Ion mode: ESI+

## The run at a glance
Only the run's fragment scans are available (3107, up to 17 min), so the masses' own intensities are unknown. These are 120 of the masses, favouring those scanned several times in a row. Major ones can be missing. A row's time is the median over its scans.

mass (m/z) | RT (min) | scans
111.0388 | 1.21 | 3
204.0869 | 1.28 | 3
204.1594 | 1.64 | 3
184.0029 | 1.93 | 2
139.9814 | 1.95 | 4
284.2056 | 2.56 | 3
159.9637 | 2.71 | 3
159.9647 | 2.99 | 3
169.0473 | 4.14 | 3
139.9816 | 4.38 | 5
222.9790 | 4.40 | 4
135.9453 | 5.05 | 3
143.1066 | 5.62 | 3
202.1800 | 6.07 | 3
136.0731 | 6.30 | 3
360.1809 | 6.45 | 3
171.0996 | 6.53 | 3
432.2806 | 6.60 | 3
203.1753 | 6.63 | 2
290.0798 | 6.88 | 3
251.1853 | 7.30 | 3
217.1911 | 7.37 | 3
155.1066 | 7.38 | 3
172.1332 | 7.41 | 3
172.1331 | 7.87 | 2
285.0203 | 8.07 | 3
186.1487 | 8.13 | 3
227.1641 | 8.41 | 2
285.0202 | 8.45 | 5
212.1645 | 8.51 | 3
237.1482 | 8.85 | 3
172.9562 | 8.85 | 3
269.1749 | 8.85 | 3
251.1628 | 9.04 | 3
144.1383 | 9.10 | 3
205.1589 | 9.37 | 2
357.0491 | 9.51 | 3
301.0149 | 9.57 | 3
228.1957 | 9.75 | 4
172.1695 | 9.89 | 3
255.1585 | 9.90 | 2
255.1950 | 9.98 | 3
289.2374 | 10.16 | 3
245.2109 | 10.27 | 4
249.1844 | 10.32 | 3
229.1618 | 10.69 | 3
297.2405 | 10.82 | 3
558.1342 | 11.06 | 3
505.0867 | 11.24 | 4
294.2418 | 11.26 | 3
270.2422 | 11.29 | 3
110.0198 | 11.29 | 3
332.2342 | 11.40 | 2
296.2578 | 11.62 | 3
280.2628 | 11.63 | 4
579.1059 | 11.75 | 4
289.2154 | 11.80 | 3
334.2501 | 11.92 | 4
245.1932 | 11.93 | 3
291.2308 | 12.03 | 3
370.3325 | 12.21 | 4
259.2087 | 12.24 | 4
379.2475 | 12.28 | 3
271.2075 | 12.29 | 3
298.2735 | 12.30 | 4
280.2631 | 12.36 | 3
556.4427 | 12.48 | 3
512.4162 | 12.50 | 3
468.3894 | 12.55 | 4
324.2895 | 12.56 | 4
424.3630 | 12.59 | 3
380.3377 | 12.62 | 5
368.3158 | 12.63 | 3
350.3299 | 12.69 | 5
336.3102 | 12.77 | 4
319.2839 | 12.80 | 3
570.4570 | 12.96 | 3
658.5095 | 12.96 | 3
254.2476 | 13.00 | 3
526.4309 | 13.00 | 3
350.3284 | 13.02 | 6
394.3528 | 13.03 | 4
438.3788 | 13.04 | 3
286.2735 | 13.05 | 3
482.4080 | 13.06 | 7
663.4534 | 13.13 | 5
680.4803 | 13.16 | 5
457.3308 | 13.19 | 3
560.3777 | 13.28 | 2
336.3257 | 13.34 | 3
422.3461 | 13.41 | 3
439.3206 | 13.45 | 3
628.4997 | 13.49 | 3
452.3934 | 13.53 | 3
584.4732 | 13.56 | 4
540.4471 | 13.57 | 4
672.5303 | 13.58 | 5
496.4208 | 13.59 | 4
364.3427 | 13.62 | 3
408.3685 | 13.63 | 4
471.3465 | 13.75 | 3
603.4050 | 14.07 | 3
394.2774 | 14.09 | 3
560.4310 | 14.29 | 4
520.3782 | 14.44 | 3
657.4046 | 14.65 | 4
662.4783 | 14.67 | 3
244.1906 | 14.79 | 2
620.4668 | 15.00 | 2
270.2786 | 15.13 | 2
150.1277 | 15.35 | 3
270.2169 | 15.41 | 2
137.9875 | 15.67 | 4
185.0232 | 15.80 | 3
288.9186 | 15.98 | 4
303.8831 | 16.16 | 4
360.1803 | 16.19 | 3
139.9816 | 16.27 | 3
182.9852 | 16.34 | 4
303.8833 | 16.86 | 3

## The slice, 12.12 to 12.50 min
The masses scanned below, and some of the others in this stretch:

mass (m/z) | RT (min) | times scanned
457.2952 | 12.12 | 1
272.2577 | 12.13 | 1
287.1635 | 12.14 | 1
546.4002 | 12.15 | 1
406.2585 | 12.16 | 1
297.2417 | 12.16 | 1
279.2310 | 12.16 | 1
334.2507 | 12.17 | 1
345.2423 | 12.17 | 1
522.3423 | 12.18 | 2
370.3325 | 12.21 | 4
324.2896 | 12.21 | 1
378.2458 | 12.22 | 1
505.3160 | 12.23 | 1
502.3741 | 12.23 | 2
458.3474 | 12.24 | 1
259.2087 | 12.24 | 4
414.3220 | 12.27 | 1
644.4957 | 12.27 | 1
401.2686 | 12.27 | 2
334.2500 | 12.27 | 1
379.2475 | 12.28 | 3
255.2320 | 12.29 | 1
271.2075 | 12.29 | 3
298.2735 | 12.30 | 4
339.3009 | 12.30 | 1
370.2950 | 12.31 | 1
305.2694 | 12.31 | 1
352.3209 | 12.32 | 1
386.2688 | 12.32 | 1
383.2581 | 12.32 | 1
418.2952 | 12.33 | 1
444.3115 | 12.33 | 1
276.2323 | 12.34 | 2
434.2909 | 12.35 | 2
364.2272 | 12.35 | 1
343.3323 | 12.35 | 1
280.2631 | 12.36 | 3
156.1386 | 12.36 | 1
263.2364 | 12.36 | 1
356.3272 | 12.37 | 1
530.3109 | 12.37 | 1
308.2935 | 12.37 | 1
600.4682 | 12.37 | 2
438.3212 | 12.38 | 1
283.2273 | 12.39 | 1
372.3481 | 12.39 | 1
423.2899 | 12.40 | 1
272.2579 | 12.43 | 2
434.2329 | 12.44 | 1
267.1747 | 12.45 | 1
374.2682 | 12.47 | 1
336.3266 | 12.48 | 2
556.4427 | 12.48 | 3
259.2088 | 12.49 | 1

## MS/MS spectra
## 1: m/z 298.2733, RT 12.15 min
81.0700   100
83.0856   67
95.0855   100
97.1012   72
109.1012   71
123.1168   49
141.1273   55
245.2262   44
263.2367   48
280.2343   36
Composition C18H36NO2+; not identified further. Estimated probability 1.00. Class: Fatty Acyls.
Peaks: 263.2367: C18H31O+ loss of H2O + NH3; 245.2262: C18H29+ loss of 2 H2O + NH3; 141.1273: C9H17O+; 123.1168: C9H15+; 109.1012: C8H13+; 97.1012: C7H13+; 95.0855: C7H11+; 83.0856: C6H11+; 81.0700: C6H9+

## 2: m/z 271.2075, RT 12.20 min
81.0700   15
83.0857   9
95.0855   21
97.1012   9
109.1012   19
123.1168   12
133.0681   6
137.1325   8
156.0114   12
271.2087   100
C16H31OS+; most likely C16H30OS as [M+H]+. No structure assigned. Estimated probability 0.85.
Peaks: 271.2087: C16H31OS+ precursor; 137.1325: C10H17+; 133.0681: C6H13OS+; 123.1168: C9H15+; 109.1012: C8H13+; 97.1012: C7H13+; 95.0855: C7H11+; 83.0857: C6H11+; 81.0700: C6H9+

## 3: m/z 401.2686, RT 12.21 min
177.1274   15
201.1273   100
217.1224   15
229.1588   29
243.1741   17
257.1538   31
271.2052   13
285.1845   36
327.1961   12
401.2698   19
Composition C25H37O4+; not identified further. Estimated probability 0.99.
Peaks: 401.2698: C25H37O4+ precursor; 327.1961: C21H27O3+ loss of C4H10O; 285.1845: C19H25O2+; 271.2052: C19H27O+; 257.1538: C17H21O2+; 243.1741: C17H23O+; 229.1588: C16H21O+; 217.1224: C14H17O2+; 201.1273: C14H17O+; 177.1274: C12H17O+

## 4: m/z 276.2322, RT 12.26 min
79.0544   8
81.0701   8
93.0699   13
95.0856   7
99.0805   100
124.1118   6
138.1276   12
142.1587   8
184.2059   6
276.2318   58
Composition C18H30NO+; not identified further. Estimated probability 0.99.
Peaks: 276.2318: C18H30NO+ precursor; 184.2059: C12H26N+ loss of C6H4O; 142.1587: C9H20N+; 138.1276: C9H16N+; 124.1118: C8H14N+; 99.0805: C6H11O+; 95.0856: C7H11+; 93.0699: C7H9+; 81.0701: C6H9+; 79.0544: C6H7+

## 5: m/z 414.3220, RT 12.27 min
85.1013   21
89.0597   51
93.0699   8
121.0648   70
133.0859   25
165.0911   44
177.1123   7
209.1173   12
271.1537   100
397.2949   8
C23H44NO5+; most likely C23H40O5 as [M+NH4]+. No structure assigned. Estimated probability 1.00.
Peaks: 397.2949: C23H41O5+ loss of NH3; 271.1537: C14H23O5+; 209.1173: C12H17O3+; 165.0911: C10H13O2+; 121.0648: C8H9O+; 93.0699: C7H9+; 85.1013: C6H13+

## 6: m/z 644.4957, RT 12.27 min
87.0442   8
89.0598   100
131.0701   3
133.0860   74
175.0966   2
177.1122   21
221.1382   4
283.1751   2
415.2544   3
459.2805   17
Level 3: related to the [M+NH4]+ ion of Polidocanol, CCCCCCCCCCCCOCCOCCOCCOCCOCCOCCOCCOCCOCCO, with +C2H4O (+44.0262 Da). That gives C32H66O11 ([M+NH4]+). The link is tentative.
Peaks: 459.2805: C20H43O11+; 415.2544: C18H39O10+; 283.1751: C12H27O7+; 221.1382: C10H21O5+; 177.1122: C8H17O4+; 175.0966: C8H15O4+; 133.0860: C6H13O3+; 131.0701: C6H11O3+; 89.0598: C4H9O2+; 87.0442: C4H7O2+

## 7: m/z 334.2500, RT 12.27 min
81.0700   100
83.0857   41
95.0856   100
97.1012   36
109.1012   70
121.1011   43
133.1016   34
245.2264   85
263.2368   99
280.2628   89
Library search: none. Formula: undetermined. Low-mass fragments fit 133.1016 C10H13+, 121.1011 C9H13+, 109.1012 C8H13+, 97.1012 C7H13+, 95.0856 C7H11+, 83.0857 C6H11+, 81.0700 C6H9+.

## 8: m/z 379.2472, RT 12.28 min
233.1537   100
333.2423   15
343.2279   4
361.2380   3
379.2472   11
C22H35O5+; most likely C22H34O5 as [M+H]+. No structure assigned. Estimated probability 0.99. Class: Organooxygen compounds.
Peaks: 379.2472: C22H35O5+ precursor; 343.2279: C22H31O3+ loss of 2 H2O; 333.2423: C21H33O3+ loss of CH2O2; 233.1537: C15H21O2+

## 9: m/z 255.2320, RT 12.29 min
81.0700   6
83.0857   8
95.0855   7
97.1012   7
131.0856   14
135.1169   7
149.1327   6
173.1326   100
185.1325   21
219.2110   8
Composition C16H31O2+; not identified further. Much of the strong signal is not assigned to this ion.

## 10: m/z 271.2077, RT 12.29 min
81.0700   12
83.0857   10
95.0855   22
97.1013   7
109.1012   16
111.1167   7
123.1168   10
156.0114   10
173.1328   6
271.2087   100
C16H31OS+; most likely C16H30OS as [M+H]+. No structure assigned. Estimated probability 0.85.
Peaks: 271.2087: C16H31OS+ precursor; 123.1168: C9H15+; 111.1167: C8H15+; 109.1012: C8H13+; 97.1013: C7H13+; 95.0855: C7H11+; 83.0857: C6H11+; 81.0700: C6H9+

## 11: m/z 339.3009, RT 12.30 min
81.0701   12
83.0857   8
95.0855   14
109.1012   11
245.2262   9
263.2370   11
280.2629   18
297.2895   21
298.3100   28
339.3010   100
Composition C20H39N2O2+; not identified further. Estimated probability 0.93.
Peaks: 339.3010: C20H39N2O2+ precursor; 297.2895: C18H37N2O+ loss of C2H2O; 280.2629: C18H34NO+ loss of C2H5NO; 263.2370: C18H31O+ loss of C2H8N2O; 245.2262: C18H29+; 109.1012: C8H13+; 95.0855: C7H11+; 83.0857: C6H11+; 81.0701: C6H9+

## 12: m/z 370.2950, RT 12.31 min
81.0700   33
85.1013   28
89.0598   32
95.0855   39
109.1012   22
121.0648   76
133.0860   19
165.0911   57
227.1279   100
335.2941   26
C21H40NO4+; most likely C21H36O4 as [M+NH4]+. No structure assigned. Estimated probability 0.94.
Peaks: 227.1279: C12H19O4+; 165.0911: C10H13O2+; 121.0648: C8H9O+; 109.1012: C8H13+; 95.0855: C7H11+; 85.1013: C6H13+; 81.0700: C6H9+

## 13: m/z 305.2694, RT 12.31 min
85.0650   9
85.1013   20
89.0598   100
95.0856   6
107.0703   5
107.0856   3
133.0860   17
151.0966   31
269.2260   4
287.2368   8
[M+H]+ of C17H36O4; probably 2-[2-(2-undecoxyethoxy)ethoxy]ethanol, CCCCCCCCCCCOCCOCCOCCO or a near isomer. Estimated probability 0.70. Class: Organooxygen compounds.
Peaks: 151.0966: C6H15O4+; 107.0703: C4H11O3+; 95.0856: C7H11+; 85.1013: C6H13+; 85.0650: C5H9O+

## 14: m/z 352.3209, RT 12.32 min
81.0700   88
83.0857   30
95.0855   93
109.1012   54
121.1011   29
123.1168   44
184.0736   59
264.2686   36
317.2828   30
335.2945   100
Level 4: C22H41NO2 | [M+H]+.
Peaks: 335.2945: C22H39O2+ loss of NH3; 317.2828: C22H37O+ loss of H2O + NH3; 264.2686: C18H34N+ loss of C4H8O2; 123.1168: C9H15+; 121.1011: C9H13+; 109.1012: C8H13+; 95.0855: C7H11+; 83.0857: C6H11+; 81.0700: C6H9+

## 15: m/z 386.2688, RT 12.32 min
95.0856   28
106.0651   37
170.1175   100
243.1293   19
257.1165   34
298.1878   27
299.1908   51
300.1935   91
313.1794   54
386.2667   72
Tentative composition C24H36NO3+. Estimated probability 0.70.
Peaks: 386.2667: C24H36NO3+ precursor; 313.1794: C20H25O3+ loss of C4H11N; 257.1165: C16H17O3+; 170.1175: C9H16NO2+; 106.0651: C7H8N+; 95.0856: C7H11+

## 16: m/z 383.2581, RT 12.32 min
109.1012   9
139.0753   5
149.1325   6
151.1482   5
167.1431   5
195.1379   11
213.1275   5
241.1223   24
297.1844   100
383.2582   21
Composition C25H35O3+; not identified further. Estimated probability 0.99.
Peaks: 383.2582: C25H35O3+ precursor; 297.1844: C20H25O2+ loss of C5H10O; 241.1223: C16H17O2+; 213.1275: C15H17O+; 195.1379: C12H19O2+; 167.1431: C11H19O+; 151.1482: C11H19+; 149.1325: C11H17+; 139.0753: C8H11O2+; 109.1012: C8H13+

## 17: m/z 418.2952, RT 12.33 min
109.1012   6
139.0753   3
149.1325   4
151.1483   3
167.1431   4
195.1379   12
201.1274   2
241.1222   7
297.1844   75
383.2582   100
C25H40NO4+; most likely C25H36O4 as [M+NH4]+. No structure assigned. Estimated probability 0.95.
Peaks: 383.2582: C25H35O3+ loss of H2O + NH3; 195.1379: C12H19O2+; 109.1012: C8H13+

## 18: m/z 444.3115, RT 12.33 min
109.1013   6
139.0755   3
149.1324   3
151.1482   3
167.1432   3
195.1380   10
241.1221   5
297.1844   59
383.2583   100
Tentative composition C27H42NO4+. Estimated probability 0.61.
Peaks: 383.2583: C25H35O3+ loss of C2H7NO; 297.1844: C20H25O2+; 241.1221: C16H17O2+; 195.1380: C12H19O2+; 109.1013: C8H13+

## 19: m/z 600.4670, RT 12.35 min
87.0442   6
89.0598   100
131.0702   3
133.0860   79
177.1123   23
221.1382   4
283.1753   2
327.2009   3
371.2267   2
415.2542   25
[M+NH4]+ of C30H62O10; probably Polidocanol, CCCCCCCCCCCCOCCOCCOCCOCCOCCOCCOCCOCCOCCO or a near isomer. Estimated probability 0.86. Class: Organooxygen compounds.
Peaks: 415.2542: C18H39O10+; 177.1123: C8H17O4+; 133.0860: C6H13O3+; 89.0598: C4H9O2+; 87.0442: C4H7O2+

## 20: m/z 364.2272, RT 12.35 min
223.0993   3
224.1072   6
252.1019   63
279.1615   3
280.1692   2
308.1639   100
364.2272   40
C24H30NO2+; most likely C24H29NO2 as [M+H]+. No structure assigned. Estimated probability 0.86.
Peaks: 364.2272: C24H30NO2+ precursor; 308.1639: C20H22NO2+ loss of C4H8; 252.1019: C16H14NO2+; 224.1072: C15H14NO+
Chance of each structure for C24H29NO2 [M+H]+: COc1c(C(C)(C)C)cc(-c2cc3ccccn3c2C=O)cc1C(C)(C)C (7%); CCC(C)c1cc(-c2cc3ccccn3c2C=O)cc(C(C)CC)c1OC (6%); something else (87%)

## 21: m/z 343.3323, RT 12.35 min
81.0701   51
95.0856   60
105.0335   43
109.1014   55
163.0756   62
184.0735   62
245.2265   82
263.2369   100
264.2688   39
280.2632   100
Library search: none. Ranked ion formulas (unconfirmed): C20H43N2O2+, score 0.12. Low-mass fragments fit 109.1014 C8H13+, 95.0856 C7H11+, 81.0701 C6H9+.

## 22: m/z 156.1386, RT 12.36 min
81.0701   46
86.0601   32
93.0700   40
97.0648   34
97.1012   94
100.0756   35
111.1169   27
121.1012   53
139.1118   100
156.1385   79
Composition C9H18NO+; not identified further. Estimated probability 0.99.
Peaks: 156.1385: C9H18NO+ precursor; 139.1118: C9H15O+ loss of NH3; 121.1012: C9H13+ loss of H2O + NH3; 111.1169: C8H15+ loss of CH3NO; 100.0756: C5H10NO+ loss of C4H8; 97.1012: C7H13+ loss of C2H5NO; 97.0648: C6H9O+ loss of C3H9N; 93.0700: C7H9+; 86.0601: C4H8NO+ loss of C5H10; 81.0701: C6H9+ loss of C3H9NO

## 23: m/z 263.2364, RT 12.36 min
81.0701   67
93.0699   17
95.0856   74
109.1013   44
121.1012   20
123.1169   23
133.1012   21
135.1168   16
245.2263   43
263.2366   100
Composition C18H31O+; not identified further. Estimated probability 1.00. Class: Fatty Acyls.
Peaks: 263.2366: C18H31O+ precursor; 245.2263: C18H29+ loss of H2O; 135.1168: C10H15+; 133.1012: C10H13+; 123.1169: C9H15+; 121.1012: C9H13+; 109.1013: C8H13+; 95.0856: C7H11+; 93.0699: C7H9+; 81.0701: C6H9+

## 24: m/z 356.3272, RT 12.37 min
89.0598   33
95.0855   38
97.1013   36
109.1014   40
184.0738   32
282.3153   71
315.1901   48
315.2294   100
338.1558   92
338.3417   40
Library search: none. Formula: undetermined. Low-mass fragments fit 109.1014 C8H13+, 97.1013 C7H13+, 95.0855 C7H11+, 89.0598 C4H9O2+.

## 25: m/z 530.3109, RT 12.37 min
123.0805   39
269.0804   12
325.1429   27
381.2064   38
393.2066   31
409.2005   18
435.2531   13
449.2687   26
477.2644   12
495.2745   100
Tentative composition C30H44NO7+. Estimated probability 0.69.
Peaks: 495.2745: C30H39O6+ loss of H2O + NH3; 477.2644: C30H37O5+ loss of 2 H2O + NH3; 449.2687: C29H37O4+; 435.2531: C28H35O4+; 381.2064: C24H29O4+; 325.1429: C20H21O4+; 269.0804: C16H13O4+; 123.0805: C8H11O+
Chance of each structure for C30H40O7 [M+NH4]+: Gibbosic acid N, CC(=CC(=O)CC(C)C(=O)O)C1CC(O)C2(C)C1(C)C(=O)C=C1C3(C)CCC(=O)C(C)(C)C3CC3OC132 (10%); something else (90%)

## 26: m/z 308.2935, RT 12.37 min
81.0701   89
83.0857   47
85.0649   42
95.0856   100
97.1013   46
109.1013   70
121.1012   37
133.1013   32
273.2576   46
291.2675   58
C20H38NO+; most likely C20H37NO as [M+H]+. No structure assigned. Estimated probability 0.88.
Peaks: 291.2675: C20H35O+ loss of NH3; 273.2576: C20H33+ loss of H2O + NH3; 133.1013: C10H13+; 121.1012: C9H13+; 109.1013: C8H13+; 97.1013: C7H13+; 95.0856: C7H11+; 85.0649: C5H9O+; 83.0857: C6H11+; 81.0701: C6H9+

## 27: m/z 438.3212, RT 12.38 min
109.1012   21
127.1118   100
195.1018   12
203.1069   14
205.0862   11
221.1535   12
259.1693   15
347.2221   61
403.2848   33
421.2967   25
C25H44NO5+; most likely C25H40O5 as [M+NH4]+. No structure assigned. Estimated probability 0.87.
Peaks: 421.2967: C25H41O5+ loss of NH3; 403.2848: C25H39O4+ loss of H2O + NH3; 221.1535: C14H21O2+; 205.0862: C12H13O3+; 203.1069: C13H15O2+; 195.1018: C11H15O3+; 127.1118: C8H15O+; 109.1012: C8H13+

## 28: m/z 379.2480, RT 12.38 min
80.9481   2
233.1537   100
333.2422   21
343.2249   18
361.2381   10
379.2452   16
C22H35O5+; most likely C22H34O5 as [M+H]+. No structure assigned. Estimated probability 0.98. Class: Organooxygen compounds.
Peaks: 379.2452: C22H35O5+ precursor; 361.2381: C22H33O4+ loss of H2O; 343.2249: C22H31O3+ loss of 2 H2O; 333.2422: C21H33O3+ loss of CH2O2; 233.1537: C15H21O2+

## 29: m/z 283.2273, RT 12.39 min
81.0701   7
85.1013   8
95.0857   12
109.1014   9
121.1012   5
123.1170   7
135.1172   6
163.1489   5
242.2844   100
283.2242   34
Tentative composition C17H31O3+. Much of the strong signal is not assigned to this ion.

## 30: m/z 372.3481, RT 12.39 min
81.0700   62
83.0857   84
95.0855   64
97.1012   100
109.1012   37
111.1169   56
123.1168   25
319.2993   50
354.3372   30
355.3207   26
Composition C22H46NO3+; not identified further. Estimated probability 1.00.
Peaks: 355.3207: C22H43O3+ loss of NH3; 354.3372: C22H44NO2+ loss of H2O; 319.2993: C22H39O+ loss of 2 H2O + NH3; 123.1168: C9H15+; 111.1169: C8H15+; 109.1012: C8H13+; 97.1012: C7H13+; 95.0855: C7H11+; 83.0857: C6H11+; 81.0700: C6H9+

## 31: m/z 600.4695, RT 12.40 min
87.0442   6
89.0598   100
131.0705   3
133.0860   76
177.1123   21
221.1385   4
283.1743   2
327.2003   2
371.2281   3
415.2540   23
[M+NH4]+ of C30H62O10; probably Polidocanol, CCCCCCCCCCCCOCCOCCOCCOCCOCCOCCOCCOCCOCCO or a near isomer. Estimated probability 0.86. Class: Organooxygen compounds.
Peaks: 415.2540: C18H39O10+; 177.1123: C8H17O4+; 133.0860: C6H13O3+; 89.0598: C4H9O2+; 87.0442: C4H7O2+

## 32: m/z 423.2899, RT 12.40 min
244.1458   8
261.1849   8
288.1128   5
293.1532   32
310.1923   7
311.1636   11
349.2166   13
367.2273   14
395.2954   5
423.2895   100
Tentative composition C28H39O3+. Estimated probability 0.50.
Peaks: 423.2895: C28H39O3+ precursor; 395.2954: C27H39O2+ loss of CO; 367.2273: C24H31O3+ loss of C4H8; 349.2166: C24H29O2+ loss of C4H10O; 311.1636: C20H23O3+; 310.1923: C21H26O2+•; 293.1532: C20H21O2+; 261.1849: C17H25O2+; 244.1458: C16H20O2+•

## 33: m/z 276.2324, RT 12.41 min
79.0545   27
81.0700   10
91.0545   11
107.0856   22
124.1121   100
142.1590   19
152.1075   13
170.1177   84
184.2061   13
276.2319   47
Tentative composition C18H30NO+. Estimated probability 0.83.
Peaks: 276.2319: C18H30NO+ precursor; 184.2061: C12H26N+ loss of C6H4O; 152.1075: C9H14NO+; 142.1590: C9H20N+; 124.1121: C8H14N+; 107.0856: C8H11+; 91.0545: C7H7+; 81.0700: C6H9+; 79.0545: C6H7+

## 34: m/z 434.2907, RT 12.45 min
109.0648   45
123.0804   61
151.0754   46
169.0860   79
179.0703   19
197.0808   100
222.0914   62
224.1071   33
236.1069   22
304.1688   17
Tentative composition C25H40NO5+. Estimated probability 0.59.
Peaks: 236.1069: C16H14NO+; 224.1071: C15H14NO+; 222.0914: C15H12NO+; 197.0808: C10H13O4+; 179.0703: C10H11O3+; 169.0860: C9H13O3+; 151.0754: C9H11O2+; 123.0804: C8H11O+; 109.0648: C7H9O+

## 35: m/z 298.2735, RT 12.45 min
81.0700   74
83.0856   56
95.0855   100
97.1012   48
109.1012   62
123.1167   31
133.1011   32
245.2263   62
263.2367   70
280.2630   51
Level 3: related to FA 18:2, with +H3N (+17.0265 Da). That gives C18H36NO2+. Probably ammonia added, most simply the ammonium adduct of the same compound; the site is not known. The formula is firmer than the structure.
Peaks: 280.2630: C18H34NO+ loss of H2O; 263.2367: C18H31O+ loss of H2O + NH3; 245.2263: C18H29+ loss of 2 H2O + NH3; 133.1011: C10H13+; 123.1167: C9H15+; 109.1012: C8H13+; 97.1012: C7H13+; 95.0855: C7H11+; 83.0856: C6H11+; 81.0700: C6H9+

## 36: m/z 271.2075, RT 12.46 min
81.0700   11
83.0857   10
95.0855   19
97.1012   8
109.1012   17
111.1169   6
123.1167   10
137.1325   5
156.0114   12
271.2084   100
C16H31OS+; most likely C16H30OS as [M+H]+. No structure assigned. Estimated probability 0.86.
Peaks: 271.2084: C16H31OS+ precursor; 137.1325: C10H17+; 123.1167: C9H15+; 111.1169: C8H15+; 109.1012: C8H13+; 97.1012: C7H13+; 95.0855: C7H11+; 83.0857: C6H11+; 81.0700: C6H9+

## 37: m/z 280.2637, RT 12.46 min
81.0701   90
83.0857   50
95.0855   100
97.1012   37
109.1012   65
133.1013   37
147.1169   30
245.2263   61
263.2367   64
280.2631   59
Composition C18H34NO+; not identified further. Estimated probability 0.99. Class: Fatty Acyls.
Peaks: 280.2631: C18H34NO+ precursor; 263.2367: C18H31O+ loss of NH3; 245.2263: C18H29+ loss of H2O + NH3; 147.1169: C11H15+; 133.1013: C10H13+; 109.1012: C8H13+; 97.1012: C7H13+; 95.0855: C7H11+; 83.0857: C6H11+; 81.0701: C6H9+

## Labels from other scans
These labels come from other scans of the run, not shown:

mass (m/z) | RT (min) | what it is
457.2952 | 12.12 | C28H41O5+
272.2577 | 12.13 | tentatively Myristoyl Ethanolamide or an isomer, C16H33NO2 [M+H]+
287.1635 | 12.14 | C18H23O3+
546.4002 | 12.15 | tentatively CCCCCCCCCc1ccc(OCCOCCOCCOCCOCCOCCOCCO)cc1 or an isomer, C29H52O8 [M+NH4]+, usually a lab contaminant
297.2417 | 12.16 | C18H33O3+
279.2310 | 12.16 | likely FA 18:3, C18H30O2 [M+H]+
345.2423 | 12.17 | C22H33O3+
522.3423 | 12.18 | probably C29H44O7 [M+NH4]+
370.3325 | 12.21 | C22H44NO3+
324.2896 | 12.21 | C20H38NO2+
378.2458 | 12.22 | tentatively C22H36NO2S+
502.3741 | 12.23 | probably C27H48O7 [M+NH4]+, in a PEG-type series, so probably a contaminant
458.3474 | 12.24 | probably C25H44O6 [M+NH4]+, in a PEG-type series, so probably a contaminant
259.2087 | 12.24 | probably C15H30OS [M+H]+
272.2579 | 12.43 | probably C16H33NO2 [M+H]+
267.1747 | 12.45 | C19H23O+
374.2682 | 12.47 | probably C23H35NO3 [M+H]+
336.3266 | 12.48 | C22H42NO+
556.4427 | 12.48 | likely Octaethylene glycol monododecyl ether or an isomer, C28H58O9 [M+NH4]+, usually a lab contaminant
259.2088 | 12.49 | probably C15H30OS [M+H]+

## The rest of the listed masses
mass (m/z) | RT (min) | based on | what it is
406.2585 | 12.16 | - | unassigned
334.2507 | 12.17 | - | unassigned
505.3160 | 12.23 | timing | probably [M+H]+ of the molecule that gives 522.3423 (C29H44O7)
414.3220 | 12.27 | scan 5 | probably C23H40O5 [M+NH4]+, in a PEG-type series, so probably a contaminant
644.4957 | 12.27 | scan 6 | probably C32H66O11 [M+NH4]+, in a PEG-type series, so probably a contaminant
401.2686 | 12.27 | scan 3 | C25H37O4+
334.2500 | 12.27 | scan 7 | unassigned
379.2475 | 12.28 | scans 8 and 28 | probably C22H34O5 [M+H]+
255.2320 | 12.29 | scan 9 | probably C16H31O2+ (the spectrum may be mixed)
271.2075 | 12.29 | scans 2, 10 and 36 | probably C16H30OS [M+H]+
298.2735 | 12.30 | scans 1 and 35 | C18H36NO2+
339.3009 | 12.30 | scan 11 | C20H39N2O2+
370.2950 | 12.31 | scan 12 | probably C21H36O4 [M+NH4]+, in a PEG-type series, so probably a contaminant
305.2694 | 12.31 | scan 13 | likely 2-[2-(2-undecoxyethoxy)ethoxy]ethanol or an isomer, C17H36O4 [M+H]+, usually a lab contaminant
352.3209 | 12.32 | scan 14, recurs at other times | probably C22H41NO2 [M+H]+ (perhaps background, or a peak's tail)
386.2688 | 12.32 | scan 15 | tentatively C24H36NO3+
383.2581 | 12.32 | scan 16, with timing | probably [M+H-H2O]+ of the molecule that gives 418.2952 (C25H36O4)
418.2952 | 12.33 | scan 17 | probably C25H36O4 [M+NH4]+
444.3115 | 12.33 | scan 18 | tentatively C27H42NO4+
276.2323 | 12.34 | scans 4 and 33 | C18H30NO+
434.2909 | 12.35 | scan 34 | tentatively C25H40NO5+
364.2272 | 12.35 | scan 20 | probably C24H29NO2 [M+H]+
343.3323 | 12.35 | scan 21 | unassigned
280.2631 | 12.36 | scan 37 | C18H34NO+
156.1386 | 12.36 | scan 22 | C9H18NO+
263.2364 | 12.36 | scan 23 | C18H31O+
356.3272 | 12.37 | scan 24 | unassigned
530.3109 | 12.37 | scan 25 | tentatively C30H44NO7+
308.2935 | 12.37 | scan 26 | probably C20H37NO [M+H]+
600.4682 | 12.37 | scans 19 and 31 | likely Polidocanol or an isomer, C30H62O10 [M+NH4]+, usually a lab contaminant
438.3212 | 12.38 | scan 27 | probably C25H40O5 [M+NH4]+
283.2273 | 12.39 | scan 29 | tentatively C17H31O3+ (the spectrum may be mixed)
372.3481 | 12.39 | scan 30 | C22H46NO3+
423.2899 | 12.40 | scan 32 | tentatively C28H39O3+
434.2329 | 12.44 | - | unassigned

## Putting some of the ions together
- At 12.18 min, 2 masses probably come from one molecule, C29H44O7: 522.3423 [M+NH4]+ and 505.3160 [M+H]+.
- At 12.33 min, 2 masses probably come from one molecule, C25H36O4: 418.2952 [M+NH4]+ and 383.2581 [M+H-H2O]+.